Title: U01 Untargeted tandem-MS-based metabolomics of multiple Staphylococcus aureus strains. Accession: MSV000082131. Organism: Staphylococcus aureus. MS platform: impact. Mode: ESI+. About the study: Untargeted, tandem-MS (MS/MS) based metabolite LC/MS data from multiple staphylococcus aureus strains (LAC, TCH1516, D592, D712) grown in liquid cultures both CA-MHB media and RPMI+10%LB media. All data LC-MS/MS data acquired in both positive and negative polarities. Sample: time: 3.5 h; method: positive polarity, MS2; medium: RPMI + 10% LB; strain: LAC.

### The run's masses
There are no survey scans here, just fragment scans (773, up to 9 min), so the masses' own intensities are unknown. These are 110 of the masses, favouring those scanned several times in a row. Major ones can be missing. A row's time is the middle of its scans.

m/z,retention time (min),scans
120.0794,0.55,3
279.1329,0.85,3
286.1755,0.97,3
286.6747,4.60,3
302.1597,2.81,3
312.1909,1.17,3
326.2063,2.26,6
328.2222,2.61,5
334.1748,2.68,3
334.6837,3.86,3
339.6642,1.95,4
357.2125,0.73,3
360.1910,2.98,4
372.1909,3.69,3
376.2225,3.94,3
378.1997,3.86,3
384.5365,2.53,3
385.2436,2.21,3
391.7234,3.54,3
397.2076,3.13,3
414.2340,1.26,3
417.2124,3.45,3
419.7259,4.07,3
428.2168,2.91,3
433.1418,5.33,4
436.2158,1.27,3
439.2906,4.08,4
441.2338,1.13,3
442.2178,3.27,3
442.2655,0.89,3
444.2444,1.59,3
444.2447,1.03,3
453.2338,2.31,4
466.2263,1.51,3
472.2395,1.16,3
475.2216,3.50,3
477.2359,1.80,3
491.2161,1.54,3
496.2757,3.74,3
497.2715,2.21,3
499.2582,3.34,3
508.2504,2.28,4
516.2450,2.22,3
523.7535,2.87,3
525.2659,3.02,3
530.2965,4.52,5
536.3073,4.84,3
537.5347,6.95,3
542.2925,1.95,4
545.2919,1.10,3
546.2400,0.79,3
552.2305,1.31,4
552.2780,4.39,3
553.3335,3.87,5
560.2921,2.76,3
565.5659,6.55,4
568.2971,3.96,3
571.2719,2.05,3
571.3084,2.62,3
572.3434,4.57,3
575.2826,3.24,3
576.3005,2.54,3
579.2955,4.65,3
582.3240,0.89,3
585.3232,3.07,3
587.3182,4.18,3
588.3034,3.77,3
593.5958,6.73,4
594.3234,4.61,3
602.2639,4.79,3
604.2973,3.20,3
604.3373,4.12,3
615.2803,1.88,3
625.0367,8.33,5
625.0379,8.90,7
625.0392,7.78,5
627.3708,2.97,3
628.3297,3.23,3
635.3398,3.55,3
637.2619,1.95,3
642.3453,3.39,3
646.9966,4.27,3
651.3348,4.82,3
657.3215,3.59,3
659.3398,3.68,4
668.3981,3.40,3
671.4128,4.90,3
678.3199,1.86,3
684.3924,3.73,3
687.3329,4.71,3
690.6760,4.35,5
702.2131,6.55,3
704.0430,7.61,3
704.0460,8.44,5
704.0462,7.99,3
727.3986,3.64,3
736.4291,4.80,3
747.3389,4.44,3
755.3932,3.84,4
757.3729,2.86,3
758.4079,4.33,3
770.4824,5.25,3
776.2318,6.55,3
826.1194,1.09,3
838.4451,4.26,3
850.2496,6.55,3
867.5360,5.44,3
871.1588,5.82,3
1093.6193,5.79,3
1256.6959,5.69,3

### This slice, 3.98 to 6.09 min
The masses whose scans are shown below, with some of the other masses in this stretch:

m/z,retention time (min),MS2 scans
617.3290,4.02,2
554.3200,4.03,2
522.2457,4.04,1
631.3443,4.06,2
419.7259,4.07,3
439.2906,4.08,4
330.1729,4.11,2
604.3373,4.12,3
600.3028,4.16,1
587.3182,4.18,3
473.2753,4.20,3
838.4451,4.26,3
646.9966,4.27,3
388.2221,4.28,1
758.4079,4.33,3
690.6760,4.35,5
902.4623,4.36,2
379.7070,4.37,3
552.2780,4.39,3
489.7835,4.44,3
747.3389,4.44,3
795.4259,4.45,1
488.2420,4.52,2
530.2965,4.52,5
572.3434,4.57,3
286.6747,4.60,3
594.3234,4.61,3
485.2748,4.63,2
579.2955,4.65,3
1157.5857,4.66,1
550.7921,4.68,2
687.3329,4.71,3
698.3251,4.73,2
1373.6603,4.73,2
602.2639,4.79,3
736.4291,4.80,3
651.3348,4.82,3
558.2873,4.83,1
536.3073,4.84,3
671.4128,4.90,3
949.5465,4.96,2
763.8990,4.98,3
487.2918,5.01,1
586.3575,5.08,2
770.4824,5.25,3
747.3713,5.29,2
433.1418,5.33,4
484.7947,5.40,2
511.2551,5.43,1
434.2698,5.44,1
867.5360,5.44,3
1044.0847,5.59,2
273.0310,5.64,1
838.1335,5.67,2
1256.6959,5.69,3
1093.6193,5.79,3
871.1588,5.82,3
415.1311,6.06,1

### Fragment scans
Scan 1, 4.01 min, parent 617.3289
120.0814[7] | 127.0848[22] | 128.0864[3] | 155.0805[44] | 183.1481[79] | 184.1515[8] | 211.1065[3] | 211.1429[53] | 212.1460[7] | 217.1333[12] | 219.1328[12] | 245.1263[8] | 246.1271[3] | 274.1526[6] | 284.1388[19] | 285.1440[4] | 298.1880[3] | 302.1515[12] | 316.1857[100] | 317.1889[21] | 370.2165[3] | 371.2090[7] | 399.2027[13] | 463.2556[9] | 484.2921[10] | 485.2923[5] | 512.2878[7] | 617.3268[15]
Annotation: Ion C30H45N6O8+, likely [M+H]+ of C30H44N6O8; structure open. Estimated probability 0.97. Class: Polypeptides.
Possible structures for C30H44N6O8 [M+H]+ (probability): 8% CC(C)CC(NC(=O)C1CCCN1C(=O)C(Cc1ccccc1)NC(=O)C1CCCN1C(=O)CN)C(=O)NC(CO)C(=O)O (in silico); 8% CCC(C)C(NC(=O)C1CCCN1C(=O)C(Cc1ccccc1)NC(=O)C1CCCN1C(=O)CN)C(=O)NC(CO)C(=O)O (in silico); 84% none of these

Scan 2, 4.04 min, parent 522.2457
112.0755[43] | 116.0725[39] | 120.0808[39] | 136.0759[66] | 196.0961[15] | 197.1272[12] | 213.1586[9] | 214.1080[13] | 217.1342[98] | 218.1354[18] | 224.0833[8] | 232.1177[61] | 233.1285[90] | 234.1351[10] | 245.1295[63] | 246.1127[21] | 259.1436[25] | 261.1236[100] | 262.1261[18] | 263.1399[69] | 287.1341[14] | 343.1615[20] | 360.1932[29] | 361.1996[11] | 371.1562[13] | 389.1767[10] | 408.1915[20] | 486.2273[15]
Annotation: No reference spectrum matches. Candidate ion formulas, none certain: C23H41NO10P+ 0.16. Precursor loses C6H10O5 to 360.1932. Fragments with one fitting formula: 136.0759 C8H10NO+, 120.0808 C8H10N+.

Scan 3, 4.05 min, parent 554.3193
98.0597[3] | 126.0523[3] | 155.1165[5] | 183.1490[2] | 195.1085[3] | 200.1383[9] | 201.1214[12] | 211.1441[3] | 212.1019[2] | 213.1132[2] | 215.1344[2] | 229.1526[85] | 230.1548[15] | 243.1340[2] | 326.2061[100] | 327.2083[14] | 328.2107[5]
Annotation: Ion C26H44N5O8+, likely [M+H]+ of C26H43N5O8; structure open. Estimated probability 0.90.
Possible structures for C26H43N5O8 [M+H]+ (probability): 8% CCC(C)C(NC(=O)C1CCCN1C(=O)C1CCCN1C(=O)C(NC(=O)C(N)CC(=O)O)C(C)CC)C(=O)O (in silico); 3% CCC(C)C(NC(=O)C(N)CC(=O)O)C(=O)N1CCCC1C(=O)N1CCCC1C(=O)NC(CC(C)C)C(=O)O (in silico); 89% none of these

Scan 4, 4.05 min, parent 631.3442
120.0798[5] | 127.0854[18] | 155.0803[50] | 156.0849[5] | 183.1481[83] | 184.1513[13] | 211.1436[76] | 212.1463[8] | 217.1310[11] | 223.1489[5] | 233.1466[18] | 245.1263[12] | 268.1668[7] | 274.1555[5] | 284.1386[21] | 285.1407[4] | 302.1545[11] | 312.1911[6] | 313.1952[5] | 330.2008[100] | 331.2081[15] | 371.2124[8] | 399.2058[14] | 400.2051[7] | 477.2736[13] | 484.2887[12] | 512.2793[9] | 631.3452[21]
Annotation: Ion C31H47N6O8+, likely [M+H]+ of C31H46N6O8; structure open. Estimated probability 0.91.

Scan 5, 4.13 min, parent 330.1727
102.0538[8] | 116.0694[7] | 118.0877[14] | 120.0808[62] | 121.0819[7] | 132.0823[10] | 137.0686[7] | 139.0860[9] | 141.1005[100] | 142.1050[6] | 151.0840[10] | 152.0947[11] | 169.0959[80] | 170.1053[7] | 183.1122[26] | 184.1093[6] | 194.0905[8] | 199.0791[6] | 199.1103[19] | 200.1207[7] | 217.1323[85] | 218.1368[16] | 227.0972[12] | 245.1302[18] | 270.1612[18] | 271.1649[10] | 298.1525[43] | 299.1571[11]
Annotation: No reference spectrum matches. No formula scored well. Fragments with one fitting formula: 120.0808 C8H10N+, 116.0694 C5H10NO2+, 102.0538 C4H8NO2+.

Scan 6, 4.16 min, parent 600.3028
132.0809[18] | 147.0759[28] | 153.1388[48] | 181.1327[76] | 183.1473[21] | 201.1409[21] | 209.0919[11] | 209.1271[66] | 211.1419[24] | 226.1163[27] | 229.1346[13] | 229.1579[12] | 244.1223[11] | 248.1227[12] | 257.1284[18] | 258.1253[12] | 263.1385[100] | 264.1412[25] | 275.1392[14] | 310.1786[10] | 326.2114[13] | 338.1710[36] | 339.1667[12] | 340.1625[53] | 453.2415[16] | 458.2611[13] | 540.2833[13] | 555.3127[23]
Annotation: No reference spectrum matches. No formula scored well. Fragments with one fitting formula: 153.1388 C9H17N2+, 132.0809 C9H10N+.

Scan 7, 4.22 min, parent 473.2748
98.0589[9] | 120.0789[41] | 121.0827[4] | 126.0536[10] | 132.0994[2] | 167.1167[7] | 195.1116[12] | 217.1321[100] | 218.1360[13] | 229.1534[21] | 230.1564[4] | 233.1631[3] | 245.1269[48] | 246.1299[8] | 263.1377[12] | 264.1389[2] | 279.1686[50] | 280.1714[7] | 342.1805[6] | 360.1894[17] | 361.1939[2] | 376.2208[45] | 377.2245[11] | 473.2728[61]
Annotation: Ion C25H37N4O5+, likely [M+H]+ of C25H36N4O5; structure open. Estimated probability 1.00.
Possible structures for C25H36N4O5 [M+H]+ (probability): 6% CCC(C)C(NC(=O)C(Cc1ccccc1)NC(=O)C1CCCN1C(=O)C1CCCN1)C(=O)O (in silico); 5% CC(C)CC(NC(=O)C(Cc1ccccc1)NC(=O)C1CCCN1C(=O)C1CCCN1)C(=O)O (in silico); 89% none of these

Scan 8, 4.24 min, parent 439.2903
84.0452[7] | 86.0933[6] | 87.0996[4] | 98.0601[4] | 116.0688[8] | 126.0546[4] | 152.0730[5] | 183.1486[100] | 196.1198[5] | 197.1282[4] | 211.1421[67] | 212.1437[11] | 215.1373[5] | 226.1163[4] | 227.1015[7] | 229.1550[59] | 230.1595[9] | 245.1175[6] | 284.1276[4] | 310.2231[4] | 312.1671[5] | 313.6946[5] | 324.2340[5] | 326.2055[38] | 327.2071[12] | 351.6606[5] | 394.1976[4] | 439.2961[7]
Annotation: Ion C22H39N4O5+, likely [M+H]+ of C22H38N4O5; structure open. Estimated probability 0.94.
Possible structures for C22H38N4O5 [M+H]+ (probability): 9% CC(C)CC(N)C(=O)N1CCCC1C(=O)N1CCCC1C(=O)NC(CC(C)C)C(=O)O; 7% CCC(C)C(N)C(=O)N1CCCC1C(=O)N1CCCC1C(=O)NC(CC(C)C)C(=O)O (in silico); 4% CCC(C)C(NC(=O)C1CCCN1C(=O)C1CCCN1C(=O)C(N)CC(C)C)C(=O)O (in silico); 4% CCC(C)C(N)C(=O)N1CCCC1C(=O)N1CCCC1C(=O)NC(C(=O)O)C(C)CC (in silico); 76% none of these

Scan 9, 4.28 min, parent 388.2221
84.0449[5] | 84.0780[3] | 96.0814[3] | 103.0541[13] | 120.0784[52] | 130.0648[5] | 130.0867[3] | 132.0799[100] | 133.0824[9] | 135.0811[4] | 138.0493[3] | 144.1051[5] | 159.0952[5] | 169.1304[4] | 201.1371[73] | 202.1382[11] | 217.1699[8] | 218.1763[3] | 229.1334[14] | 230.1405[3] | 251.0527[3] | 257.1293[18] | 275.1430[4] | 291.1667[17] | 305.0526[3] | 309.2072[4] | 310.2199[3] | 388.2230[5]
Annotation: Ion C21H30N3O4+, likely [M+H]+ of C21H29N3O4; structure open. Estimated probability 0.83.

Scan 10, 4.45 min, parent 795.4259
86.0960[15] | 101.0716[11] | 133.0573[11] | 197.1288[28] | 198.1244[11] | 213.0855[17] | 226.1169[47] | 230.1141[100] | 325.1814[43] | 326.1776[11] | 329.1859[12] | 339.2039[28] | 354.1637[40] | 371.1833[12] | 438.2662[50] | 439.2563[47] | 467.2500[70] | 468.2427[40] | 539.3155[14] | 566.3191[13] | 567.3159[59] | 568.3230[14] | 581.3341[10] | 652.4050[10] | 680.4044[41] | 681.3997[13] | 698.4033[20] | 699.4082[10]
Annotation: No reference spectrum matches. No formula scored well. Fragments with one fitting formula: 101.0716 C4H9N2O+, 86.0960 C5H12N+.

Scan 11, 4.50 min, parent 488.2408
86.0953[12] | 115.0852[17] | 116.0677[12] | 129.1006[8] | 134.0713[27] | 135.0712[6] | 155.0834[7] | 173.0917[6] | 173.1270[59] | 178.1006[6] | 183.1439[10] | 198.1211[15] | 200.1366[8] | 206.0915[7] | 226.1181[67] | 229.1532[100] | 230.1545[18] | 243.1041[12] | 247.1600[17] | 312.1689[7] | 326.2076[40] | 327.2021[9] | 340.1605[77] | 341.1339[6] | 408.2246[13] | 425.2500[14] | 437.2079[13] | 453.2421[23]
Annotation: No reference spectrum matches. No formula scored well. Fragments with one fitting formula: 115.0852 C5H11N2O+, 86.0953 C5H12N+.

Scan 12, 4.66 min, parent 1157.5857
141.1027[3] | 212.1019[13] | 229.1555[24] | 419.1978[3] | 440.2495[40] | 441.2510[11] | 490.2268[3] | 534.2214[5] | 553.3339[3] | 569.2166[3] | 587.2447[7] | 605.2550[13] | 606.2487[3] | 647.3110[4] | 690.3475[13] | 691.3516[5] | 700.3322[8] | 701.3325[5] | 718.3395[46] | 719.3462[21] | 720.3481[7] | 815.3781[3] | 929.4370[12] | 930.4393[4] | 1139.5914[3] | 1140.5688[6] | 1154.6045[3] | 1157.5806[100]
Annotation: Best ion formula, uncertain: C53H81N12O17+. Estimated probability 0.51.

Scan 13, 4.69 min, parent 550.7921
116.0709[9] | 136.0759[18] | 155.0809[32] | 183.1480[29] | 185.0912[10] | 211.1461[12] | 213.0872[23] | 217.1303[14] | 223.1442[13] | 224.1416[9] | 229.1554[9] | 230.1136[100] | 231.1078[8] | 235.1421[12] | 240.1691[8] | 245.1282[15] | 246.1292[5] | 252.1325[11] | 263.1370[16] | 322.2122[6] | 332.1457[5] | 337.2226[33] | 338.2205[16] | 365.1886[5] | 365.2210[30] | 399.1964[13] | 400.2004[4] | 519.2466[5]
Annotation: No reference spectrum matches. No formula scored well. Fragments with one fitting formula: 136.0759 C8H10NO+, 116.0709 C5H10NO2+.

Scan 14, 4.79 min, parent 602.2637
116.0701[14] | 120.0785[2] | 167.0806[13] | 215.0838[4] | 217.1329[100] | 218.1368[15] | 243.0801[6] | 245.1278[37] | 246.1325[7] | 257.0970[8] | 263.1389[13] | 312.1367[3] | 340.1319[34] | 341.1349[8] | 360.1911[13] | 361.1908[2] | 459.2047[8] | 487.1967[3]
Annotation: Ion C29H40N5O7S+, likely [M+H]+ of C29H39N5O7S; structure open. Estimated probability 0.98.
Possible structures for C29H39N5O7S [M+H]+ (probability): 22% CSCCC(NC(=O)C1CCC(=O)N1)C(=O)N1CCCC1C(=O)NC(Cc1ccccc1)C(=O)N1CCCC1C(=O)O (in silico); 78% none of these

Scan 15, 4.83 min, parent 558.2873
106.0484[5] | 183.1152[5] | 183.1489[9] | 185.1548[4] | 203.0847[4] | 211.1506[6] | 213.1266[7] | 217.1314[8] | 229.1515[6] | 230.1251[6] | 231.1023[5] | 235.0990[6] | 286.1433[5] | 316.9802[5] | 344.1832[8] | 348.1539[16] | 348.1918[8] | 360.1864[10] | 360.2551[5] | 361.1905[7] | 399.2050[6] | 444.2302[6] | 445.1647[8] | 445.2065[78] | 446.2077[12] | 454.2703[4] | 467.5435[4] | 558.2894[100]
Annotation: Ion C26H41N5NaO7+, likely [M+Na]+ of C26H41N5O7; structure open. Estimated probability 0.89. Class: Polypeptides. Another ion of the same compound would help confirm this.

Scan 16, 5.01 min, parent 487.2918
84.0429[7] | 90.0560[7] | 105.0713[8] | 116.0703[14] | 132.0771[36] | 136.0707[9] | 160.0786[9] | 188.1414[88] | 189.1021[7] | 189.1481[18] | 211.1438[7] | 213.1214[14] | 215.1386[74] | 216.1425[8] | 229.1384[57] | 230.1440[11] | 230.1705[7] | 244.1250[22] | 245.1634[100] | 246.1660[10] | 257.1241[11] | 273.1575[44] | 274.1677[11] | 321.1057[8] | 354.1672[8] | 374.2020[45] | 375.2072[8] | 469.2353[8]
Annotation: Best ion formula, uncertain: C26H39N4O5+. Estimated probability 0.75.

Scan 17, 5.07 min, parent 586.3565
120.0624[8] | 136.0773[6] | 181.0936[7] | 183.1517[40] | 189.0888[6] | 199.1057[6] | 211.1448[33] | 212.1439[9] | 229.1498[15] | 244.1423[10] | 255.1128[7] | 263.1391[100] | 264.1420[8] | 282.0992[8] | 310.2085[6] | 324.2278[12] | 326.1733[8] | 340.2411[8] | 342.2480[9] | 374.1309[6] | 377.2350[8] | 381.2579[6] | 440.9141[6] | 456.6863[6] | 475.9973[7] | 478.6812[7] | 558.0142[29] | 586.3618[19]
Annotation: Ion C31H48N5O6+, likely [M+H]+ of C31H47N5O6; structure open. This scan alone may not settle the call. Estimated probability 0.89.

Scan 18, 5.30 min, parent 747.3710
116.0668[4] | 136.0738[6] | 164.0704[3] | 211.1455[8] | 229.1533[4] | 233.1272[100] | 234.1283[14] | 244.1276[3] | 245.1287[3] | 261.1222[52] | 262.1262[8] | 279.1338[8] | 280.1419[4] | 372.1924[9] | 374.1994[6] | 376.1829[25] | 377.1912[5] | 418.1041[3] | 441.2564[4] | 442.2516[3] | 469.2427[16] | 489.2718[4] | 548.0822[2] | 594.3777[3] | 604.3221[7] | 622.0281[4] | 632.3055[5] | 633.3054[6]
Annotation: Ion C39H51N6O9+, likely [M+H]+ of C39H50N6O9; structure open. Estimated probability 0.94.

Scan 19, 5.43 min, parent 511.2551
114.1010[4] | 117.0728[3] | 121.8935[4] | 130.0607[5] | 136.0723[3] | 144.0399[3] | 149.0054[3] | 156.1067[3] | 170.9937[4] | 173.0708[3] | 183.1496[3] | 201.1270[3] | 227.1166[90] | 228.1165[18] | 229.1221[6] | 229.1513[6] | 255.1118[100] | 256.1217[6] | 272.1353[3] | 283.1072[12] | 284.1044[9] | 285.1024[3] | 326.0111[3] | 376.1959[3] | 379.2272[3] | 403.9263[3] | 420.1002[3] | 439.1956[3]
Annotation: Ion C27H35N4O6+, likely [M+H]+ of C27H34N4O6; structure open. Estimated probability 0.91.

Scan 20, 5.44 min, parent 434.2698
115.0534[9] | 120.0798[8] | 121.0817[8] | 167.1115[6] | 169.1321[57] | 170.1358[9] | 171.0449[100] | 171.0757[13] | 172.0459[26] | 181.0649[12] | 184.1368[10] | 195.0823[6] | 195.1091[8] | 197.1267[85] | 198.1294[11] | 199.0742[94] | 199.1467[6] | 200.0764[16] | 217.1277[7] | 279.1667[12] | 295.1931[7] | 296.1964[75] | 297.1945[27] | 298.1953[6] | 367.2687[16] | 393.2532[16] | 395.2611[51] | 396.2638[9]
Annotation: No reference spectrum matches. No formula scored well. Fragments with one fitting formula: 120.0798 C8H10N+, 115.0534 C9H7+.

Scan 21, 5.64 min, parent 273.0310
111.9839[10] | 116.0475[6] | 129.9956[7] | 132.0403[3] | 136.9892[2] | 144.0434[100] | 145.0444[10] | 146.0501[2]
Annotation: Likely Indolokine A5, O=C(O)c1csc(C(=O)c2c[nH]c3ccccc23)n1 (C13H8N2O3S, [M+H]+). Estimated probability 0.74. Class: Indoles and derivatives.
Possible structures for C13H8N2O3S [M+H]+ (probability): 74% Indolokine A5, O=C(O)c1csc(C(=O)c2c[nH]c3ccccc23)n1; 3% 1H-indole-3-carbonyl 1,3-thiazole-4-carboxylate, O=C(OC(=O)c1c[nH]c2ccccc12)c1cscn1; 23% none of these

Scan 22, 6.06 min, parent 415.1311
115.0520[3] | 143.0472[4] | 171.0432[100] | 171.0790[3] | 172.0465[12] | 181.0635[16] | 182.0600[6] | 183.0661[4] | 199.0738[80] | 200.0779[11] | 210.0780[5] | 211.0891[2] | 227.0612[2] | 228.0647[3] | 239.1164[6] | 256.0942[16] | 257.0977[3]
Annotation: Neutral formula C21H22N2O5S ([M+H]+); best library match nafcillin, SMILES CCOc1ccc2ccccc2c1C(=O)NC1C(=O)N2C1SC(C)(C)C2C(=O)O.

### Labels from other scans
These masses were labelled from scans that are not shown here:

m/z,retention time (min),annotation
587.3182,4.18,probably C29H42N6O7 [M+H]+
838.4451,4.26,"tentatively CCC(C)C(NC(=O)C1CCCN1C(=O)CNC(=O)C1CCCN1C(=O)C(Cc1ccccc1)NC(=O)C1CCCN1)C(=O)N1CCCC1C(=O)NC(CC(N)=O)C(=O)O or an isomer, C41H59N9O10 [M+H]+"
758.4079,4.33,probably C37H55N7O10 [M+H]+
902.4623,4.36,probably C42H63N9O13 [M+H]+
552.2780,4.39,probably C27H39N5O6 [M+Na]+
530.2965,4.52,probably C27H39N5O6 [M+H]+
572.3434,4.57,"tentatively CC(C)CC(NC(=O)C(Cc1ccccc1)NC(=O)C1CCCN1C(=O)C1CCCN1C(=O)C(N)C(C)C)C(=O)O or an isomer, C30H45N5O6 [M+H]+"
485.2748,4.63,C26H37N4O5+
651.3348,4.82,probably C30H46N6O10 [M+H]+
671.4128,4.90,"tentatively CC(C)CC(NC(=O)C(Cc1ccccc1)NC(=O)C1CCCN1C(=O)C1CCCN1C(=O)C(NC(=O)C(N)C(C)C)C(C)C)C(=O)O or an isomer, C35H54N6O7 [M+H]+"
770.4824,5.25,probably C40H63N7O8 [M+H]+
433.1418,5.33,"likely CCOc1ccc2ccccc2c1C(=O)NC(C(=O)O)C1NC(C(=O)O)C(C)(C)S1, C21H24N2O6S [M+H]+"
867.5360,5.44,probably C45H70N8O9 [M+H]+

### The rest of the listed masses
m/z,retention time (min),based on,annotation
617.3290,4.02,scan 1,probably C30H44N6O8 [M+H]+
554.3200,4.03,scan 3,probably C26H43N5O8 [M+H]+
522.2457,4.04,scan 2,not assigned
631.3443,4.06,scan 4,probably C31H46N6O8 [M+H]+
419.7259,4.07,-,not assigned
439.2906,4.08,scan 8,probably C22H38N4O5 [M+H]+
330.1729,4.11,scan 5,not assigned
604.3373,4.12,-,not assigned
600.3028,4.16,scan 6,not assigned
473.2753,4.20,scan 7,probably C25H36N4O5 [M+H]+
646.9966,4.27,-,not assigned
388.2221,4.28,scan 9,probably C21H29N3O4 [M+H]+
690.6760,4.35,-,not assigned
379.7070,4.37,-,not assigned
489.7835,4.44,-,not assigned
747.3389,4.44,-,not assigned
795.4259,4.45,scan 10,not assigned
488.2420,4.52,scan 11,not assigned
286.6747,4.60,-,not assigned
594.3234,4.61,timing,probably [M+Na]+ of the molecule that gives 572.3434 (C30H45N5O6)
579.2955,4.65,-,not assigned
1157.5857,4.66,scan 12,tentatively C53H81N12O17+
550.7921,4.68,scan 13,not assigned
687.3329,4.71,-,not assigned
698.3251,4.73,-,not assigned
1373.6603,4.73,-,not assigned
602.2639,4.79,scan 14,probably C29H39N5O7S [M+H]+
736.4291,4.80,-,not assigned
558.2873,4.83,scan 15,probably C26H41N5O7 [M+Na]+
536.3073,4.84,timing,probably [M+H]+ of the molecule that gives 558.2873 (C26H41N5O7)
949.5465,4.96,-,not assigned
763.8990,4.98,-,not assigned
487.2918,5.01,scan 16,tentatively C26H39N4O5+
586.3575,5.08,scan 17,probably C31H47N5O6 [M+H]+
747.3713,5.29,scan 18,probably C39H50N6O9 [M+H]+
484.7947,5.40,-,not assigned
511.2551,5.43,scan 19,probably C27H34N4O6 [M+H]+
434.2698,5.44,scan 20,not assigned
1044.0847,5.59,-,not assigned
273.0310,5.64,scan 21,"likely Indolokine A5, C13H8N2O3S [M+H]+"
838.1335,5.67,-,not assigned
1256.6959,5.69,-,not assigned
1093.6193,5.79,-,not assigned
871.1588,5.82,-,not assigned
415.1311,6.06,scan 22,"putatively nafcillin, C21H22N2O5S [M+H]+"

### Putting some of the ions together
- At 4.57 min, 2 masses probably come from one molecule, tentatively CC(C)CC(NC(=O)C(Cc1ccccc1)NC(=O)C1CCCN1C(=O)C1CCCN1C(=O)C(N)C(C)C)C(=O)O or an isomer (C30H45N5O6): 572.3434 [M+H]+ and 594.3234 [M+Na]+.
- At 4.83 min, 2 masses probably come from one molecule, C26H41N5O7: 558.2873 [M+Na]+ and 536.3073 [M+H]+.